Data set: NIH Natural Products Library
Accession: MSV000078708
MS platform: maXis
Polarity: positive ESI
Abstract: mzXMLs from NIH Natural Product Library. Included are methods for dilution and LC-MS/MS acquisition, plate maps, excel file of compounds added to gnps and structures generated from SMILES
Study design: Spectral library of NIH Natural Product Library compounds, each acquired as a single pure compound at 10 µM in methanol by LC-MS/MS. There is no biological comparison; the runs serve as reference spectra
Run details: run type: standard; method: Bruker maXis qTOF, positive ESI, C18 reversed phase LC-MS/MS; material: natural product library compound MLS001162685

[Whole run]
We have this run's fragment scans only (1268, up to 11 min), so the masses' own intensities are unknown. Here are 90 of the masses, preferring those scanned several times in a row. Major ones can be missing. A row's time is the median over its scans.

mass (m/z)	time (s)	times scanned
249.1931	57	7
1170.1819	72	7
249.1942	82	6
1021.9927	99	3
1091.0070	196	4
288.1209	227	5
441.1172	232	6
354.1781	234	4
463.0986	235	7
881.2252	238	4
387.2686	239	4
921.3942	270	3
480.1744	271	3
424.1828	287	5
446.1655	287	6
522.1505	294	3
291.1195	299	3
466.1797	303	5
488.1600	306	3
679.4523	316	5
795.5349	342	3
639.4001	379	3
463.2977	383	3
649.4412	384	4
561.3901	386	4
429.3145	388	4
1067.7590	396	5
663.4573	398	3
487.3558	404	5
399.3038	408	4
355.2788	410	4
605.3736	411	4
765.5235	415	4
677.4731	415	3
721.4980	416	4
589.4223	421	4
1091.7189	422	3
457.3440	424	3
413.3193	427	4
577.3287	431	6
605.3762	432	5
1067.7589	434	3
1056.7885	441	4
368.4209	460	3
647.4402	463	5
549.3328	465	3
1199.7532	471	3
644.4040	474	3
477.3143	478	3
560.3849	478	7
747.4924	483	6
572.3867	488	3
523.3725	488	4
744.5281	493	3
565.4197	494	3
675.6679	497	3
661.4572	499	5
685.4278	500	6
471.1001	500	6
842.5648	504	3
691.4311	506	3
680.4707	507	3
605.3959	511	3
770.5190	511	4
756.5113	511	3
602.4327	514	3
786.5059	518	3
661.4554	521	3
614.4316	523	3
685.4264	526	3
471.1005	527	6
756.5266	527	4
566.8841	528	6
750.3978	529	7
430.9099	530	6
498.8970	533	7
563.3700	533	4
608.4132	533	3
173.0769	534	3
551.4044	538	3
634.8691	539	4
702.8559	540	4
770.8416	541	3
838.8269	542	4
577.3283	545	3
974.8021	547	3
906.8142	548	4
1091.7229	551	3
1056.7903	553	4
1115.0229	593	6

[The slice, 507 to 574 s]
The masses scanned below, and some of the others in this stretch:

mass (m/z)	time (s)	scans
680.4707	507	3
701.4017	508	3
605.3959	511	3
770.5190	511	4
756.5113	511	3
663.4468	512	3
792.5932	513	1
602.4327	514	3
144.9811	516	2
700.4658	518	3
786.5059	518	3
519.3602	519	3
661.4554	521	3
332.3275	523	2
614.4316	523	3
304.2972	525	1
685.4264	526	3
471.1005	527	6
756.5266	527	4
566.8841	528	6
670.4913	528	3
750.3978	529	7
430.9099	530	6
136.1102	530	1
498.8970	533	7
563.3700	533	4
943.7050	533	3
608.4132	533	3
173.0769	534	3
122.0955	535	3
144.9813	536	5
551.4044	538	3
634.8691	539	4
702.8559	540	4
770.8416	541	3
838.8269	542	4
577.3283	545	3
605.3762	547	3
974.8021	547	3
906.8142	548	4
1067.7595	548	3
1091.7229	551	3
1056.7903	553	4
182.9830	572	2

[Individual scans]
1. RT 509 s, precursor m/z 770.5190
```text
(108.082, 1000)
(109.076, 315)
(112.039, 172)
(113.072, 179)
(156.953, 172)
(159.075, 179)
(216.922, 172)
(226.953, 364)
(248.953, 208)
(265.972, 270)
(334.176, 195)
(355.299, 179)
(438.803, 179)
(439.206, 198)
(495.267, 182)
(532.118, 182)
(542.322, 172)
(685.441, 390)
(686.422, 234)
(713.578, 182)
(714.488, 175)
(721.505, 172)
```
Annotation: Small ions: 113.072 C5H9N2O+, 108.082 C7H10N+.

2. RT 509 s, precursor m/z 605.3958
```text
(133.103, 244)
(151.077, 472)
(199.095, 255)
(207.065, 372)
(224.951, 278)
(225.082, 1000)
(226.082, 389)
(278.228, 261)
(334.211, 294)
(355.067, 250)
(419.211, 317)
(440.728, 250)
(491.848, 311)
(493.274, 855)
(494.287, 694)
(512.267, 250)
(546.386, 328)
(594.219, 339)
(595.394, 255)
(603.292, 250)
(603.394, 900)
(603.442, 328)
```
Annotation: Best ion formula, uncertain: C33H58NaO8+. This scan alone may not settle the call.

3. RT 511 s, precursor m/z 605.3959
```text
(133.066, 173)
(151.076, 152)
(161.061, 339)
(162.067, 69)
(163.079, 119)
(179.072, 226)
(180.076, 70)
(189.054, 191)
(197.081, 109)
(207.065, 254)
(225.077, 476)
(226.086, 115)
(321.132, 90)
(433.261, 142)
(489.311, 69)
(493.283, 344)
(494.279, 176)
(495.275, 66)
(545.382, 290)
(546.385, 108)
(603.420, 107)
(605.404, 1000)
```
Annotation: Best ion formula, uncertain: C33H58NaO8+. Confidence 0.67.
Peak assignments:
133.066 C9H9O+
151.076 C9H11O2+
161.061 C10H9O2+
179.072 C10H11O3+
225.077 C11H13O5+
433.261 C23H38NaO6+
493.283 C25H42NaO8+
545.382 C31H54NaO6+ (C2H4O2 lost)
605.404 C33H58NaO8+ (precursor)

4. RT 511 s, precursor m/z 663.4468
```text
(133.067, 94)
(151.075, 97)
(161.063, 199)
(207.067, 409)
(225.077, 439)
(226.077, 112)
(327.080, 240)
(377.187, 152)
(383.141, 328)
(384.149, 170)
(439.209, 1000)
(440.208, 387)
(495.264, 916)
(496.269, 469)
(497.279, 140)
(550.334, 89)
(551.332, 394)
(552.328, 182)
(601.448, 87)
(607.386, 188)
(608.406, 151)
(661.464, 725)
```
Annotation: Best ion formula, uncertain: C42H64O4P+. This scan alone may not settle the call. Confidence 0.78.
Peak assignments:
377.187 C21H30O4P+
383.141 C22H24O4P+
439.209 C26H32O4P+
495.264 C30H40O4P+
497.279 C30H42O4P+
551.332 C34H48O4P+
607.386 C38H56O4P+ (C4H8 lost)
Ranked candidates for C42H63O4P [M+H]+:
Tris(2,4-di-tert-butylphenyl)phosphate, CC(C)(C)c1ccc(OP(=O)(Oc2ccc(C(C)(C)C)cc2C(C)(C)C)Oc2ccc(C(C)(C)C)cc2C(C)(C)C)c(C(C)(C)C)c1, p=0.14
other, p=0.86

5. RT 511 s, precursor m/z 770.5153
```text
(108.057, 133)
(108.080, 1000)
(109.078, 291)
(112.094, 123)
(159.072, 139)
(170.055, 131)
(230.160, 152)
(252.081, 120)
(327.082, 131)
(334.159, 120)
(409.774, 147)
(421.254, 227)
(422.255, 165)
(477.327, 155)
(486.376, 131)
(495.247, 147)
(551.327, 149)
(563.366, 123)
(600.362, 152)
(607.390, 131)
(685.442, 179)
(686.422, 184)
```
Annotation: Small ions: 170.055 C6H8N3O3+, 109.078 C6H9N2+.

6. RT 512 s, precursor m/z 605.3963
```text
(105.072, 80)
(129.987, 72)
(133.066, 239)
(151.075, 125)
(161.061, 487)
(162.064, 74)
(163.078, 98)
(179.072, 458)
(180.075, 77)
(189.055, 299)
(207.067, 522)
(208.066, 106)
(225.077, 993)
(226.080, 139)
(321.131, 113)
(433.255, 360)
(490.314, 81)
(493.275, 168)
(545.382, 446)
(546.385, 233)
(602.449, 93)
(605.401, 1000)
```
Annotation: Best ion formula, uncertain: C33H58NaO8+. Confidence 0.67.
Peak assignments:
105.072 C8H9+
133.066 C9H9O+
161.061 C10H9O2+
179.072 C10H11O3+
207.067 C11H11O4+
225.077 C11H13O5+
433.255 C23H38NaO6+
493.275 C25H42NaO8+
545.382 C31H54NaO6+ (C2H4O2 lost)
605.401 C33H58NaO8+ (precursor)

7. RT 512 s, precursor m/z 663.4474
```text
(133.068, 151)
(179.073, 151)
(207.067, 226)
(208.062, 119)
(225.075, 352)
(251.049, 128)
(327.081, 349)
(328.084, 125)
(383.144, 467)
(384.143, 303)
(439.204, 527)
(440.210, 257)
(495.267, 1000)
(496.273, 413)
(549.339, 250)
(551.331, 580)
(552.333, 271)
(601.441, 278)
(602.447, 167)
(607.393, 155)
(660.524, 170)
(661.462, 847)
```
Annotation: Best ion formula, uncertain: C42H64O4P+. Confidence 0.57.
Peak assignments:
383.144 C22H24O4P+
439.204 C26H32O4P+
495.267 C30H40O4P+
551.331 C34H48O4P+
607.393 C38H56O4P+ (C4H8 lost)
Ranked candidates for C42H63O4P [M+H]+:
Tris(2,4-di-tert-butylphenyl)phosphate, CC(C)(C)c1ccc(OP(=O)(Oc2ccc(C(C)(C)C)cc2C(C)(C)C)Oc2ccc(C(C)(C)C)cc2C(C)(C)C)c(C(C)(C)C)c1, p=0.45
other, p=0.55

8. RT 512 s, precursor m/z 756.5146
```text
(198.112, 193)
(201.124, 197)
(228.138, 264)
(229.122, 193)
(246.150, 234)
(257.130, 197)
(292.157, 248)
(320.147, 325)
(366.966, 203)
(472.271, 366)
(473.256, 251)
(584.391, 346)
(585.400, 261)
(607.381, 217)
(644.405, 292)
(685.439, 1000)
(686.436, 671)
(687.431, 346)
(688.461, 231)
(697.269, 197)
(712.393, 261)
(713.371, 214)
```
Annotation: Losses from the precursor: C5H8 to 688.461. Ranked ion formulas (unconfirmed): C41H75NO9P+ 0.32.

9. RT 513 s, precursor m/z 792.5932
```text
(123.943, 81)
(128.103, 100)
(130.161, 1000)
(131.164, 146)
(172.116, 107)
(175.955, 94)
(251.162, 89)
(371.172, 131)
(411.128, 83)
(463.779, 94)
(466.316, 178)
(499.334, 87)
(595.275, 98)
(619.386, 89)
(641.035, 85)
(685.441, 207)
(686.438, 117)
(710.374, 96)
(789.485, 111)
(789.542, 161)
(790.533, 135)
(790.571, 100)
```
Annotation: Small ions: 130.161 C8H20N+.

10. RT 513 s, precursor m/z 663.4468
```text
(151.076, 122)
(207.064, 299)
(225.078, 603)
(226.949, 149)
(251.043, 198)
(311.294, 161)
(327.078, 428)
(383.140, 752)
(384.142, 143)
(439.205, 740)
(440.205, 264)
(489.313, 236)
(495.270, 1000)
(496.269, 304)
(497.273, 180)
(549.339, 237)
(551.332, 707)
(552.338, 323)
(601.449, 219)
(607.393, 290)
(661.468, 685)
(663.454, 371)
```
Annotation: [M+H]+ of C42H63O4P; a weak lead is Tris(2,4-di-tert-butylphenyl)phosphate, CC(C)(C)c1ccc(OP(=O)(Oc2ccc(C(C)(C)C)cc2C(C)(C)C)Oc2ccc(C(C)(C)C)cc2C(C)(C)C)c(C(C)(C)C)c1 or something close to it. Confidence 0.50. Likely class: Organic phosphoric acids and derivatives.
Peak assignments:
383.140 C22H24O4P+
439.205 C26H32O4P+
489.313 C29H46O4P+
495.270 C30H40O4P+
551.332 C34H48O4P+
607.393 C38H56O4P+ (C4H8 lost)
663.454 C42H64O4P+ (precursor)
Ranked candidates for C42H63O4P [M+H]+:
Tris(2,4-di-tert-butylphenyl)phosphate, CC(C)(C)c1ccc(OP(=O)(Oc2ccc(C(C)(C)C)cc2C(C)(C)C)Oc2ccc(C(C)(C)C)cc2C(C)(C)C)c(C(C)(C)C)c1, p=0.45
other, p=0.55

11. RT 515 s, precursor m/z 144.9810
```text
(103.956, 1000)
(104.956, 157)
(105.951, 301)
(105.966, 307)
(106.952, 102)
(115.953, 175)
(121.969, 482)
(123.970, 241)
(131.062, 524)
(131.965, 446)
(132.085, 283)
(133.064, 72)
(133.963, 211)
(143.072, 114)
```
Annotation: Reads as inorganic or metal-containing ion. This scan alone may not settle the call. Confidence 0.73.

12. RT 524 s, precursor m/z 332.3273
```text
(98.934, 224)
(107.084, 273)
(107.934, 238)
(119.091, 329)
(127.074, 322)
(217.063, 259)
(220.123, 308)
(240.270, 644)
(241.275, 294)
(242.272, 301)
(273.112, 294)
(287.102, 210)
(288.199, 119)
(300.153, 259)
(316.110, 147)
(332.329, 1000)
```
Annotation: Best ion formula, uncertain: C23H42N+. This scan alone may not settle the call. Much of the strong signal is not assigned to this ion.

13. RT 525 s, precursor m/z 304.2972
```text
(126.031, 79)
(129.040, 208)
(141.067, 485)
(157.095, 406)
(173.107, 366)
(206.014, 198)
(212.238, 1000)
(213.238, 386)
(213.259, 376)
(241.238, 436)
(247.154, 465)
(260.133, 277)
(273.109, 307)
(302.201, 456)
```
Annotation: Best ion formula, uncertain: C21H38N+. This scan alone may not settle the call. Much of the strong signal is not assigned to this ion.

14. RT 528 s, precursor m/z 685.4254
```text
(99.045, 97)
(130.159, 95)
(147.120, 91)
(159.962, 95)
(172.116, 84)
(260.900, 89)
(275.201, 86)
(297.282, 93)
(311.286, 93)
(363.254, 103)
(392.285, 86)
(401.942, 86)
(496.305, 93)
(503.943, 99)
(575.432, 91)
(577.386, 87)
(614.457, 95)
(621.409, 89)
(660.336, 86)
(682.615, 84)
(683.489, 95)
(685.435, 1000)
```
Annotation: Best ion formula, uncertain: C42H63NaO4P+. Another ion of the same compound would help confirm this.

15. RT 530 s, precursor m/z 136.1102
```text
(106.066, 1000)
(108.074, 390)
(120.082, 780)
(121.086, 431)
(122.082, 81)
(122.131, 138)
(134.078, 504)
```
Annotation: The ion is C9H14N+. This scan alone may not settle the call. Confidence 0.93.
Peak assignments:
106.066 C7H8N+ (C2H6 lost)
120.082 C8H10N+ (CH4 lost)

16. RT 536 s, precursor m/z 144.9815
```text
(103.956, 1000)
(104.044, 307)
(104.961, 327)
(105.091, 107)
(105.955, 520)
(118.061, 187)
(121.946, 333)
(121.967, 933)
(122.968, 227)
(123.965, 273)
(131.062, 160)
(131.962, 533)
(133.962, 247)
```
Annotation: Reads as inorganic or metal-containing ion. Confidence 0.80.

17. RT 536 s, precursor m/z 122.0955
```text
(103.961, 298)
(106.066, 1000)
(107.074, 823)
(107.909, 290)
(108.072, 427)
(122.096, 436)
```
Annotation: Likely formula C8H11N ([M+H]+, ion C8H12N+). Confidence 0.97.
Peak assignments:
106.066 C7H8N+ (CH4 lost)
122.096 C8H12N+ (precursor)
Ranked candidates for C8H11N [M+H]+:
N,N-Dimethylaniline, CN(C)c1ccccc1, p=0.36
2,4,6-Trimethylpyridine, Cc1cc(C)nc(C)c1, p=0.11
other, p=0.53

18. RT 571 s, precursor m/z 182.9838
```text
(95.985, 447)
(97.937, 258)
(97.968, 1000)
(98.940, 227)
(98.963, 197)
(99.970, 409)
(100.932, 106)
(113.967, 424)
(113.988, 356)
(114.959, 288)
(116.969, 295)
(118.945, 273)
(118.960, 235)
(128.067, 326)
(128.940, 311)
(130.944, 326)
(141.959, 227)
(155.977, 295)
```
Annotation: Reads as inorganic or metal-containing ion. This scan alone may not settle the call. Confidence 0.78.

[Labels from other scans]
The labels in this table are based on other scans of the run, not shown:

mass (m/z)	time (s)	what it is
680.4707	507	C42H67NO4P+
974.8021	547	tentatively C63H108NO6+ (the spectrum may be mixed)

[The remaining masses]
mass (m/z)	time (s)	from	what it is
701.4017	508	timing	probably [M+K]+ of the molecule that gives 663.4468 (tentatively Tris(2,4-di-tert-butylphenyl)phosphate or an isomer), usually a lab contaminant
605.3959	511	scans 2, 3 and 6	tentatively C33H58NaO8+
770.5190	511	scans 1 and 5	not assigned
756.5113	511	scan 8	not assigned
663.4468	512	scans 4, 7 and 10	tentatively Tris(2,4-di-tert-butylphenyl)phosphate or an isomer, C42H63O4P [M+H]+, usually a lab contaminant
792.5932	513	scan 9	not assigned
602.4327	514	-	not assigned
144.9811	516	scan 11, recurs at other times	probably an inorganic or metal-containing ion (perhaps background, or a peak's tail)
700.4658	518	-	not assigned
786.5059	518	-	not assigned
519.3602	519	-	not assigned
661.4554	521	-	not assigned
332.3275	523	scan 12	tentatively C23H42N+ (the spectrum may be mixed)
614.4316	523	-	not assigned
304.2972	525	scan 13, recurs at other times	tentatively C21H38N+ (the spectrum may be mixed) (perhaps background, or a peak's tail)
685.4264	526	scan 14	tentatively C42H63NaO4P+
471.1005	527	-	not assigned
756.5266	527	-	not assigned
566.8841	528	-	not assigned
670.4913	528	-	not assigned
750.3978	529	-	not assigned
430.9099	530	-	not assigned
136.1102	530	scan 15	probably C9H14N+
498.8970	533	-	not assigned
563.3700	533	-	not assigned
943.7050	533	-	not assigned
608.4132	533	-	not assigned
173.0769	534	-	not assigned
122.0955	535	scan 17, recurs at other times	probably C8H11N [M+H]+ (perhaps background, or a peak's tail)
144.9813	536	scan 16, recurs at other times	probably an inorganic or metal-containing ion (perhaps background, or a peak's tail)
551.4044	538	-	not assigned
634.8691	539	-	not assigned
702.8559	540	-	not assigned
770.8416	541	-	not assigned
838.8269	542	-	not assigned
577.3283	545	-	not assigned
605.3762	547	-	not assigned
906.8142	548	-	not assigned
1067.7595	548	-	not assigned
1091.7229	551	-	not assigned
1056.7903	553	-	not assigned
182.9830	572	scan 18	probably an inorganic or metal-containing ion

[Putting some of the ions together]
- At 512 s, 2 masses probably come from one molecule, tentatively Tris(2,4-di-tert-butylphenyl)phosphate or an isomer (C42H63O4P), usually a lab contaminant: 663.4468 [M+H]+ and 701.4017 [M+K]+.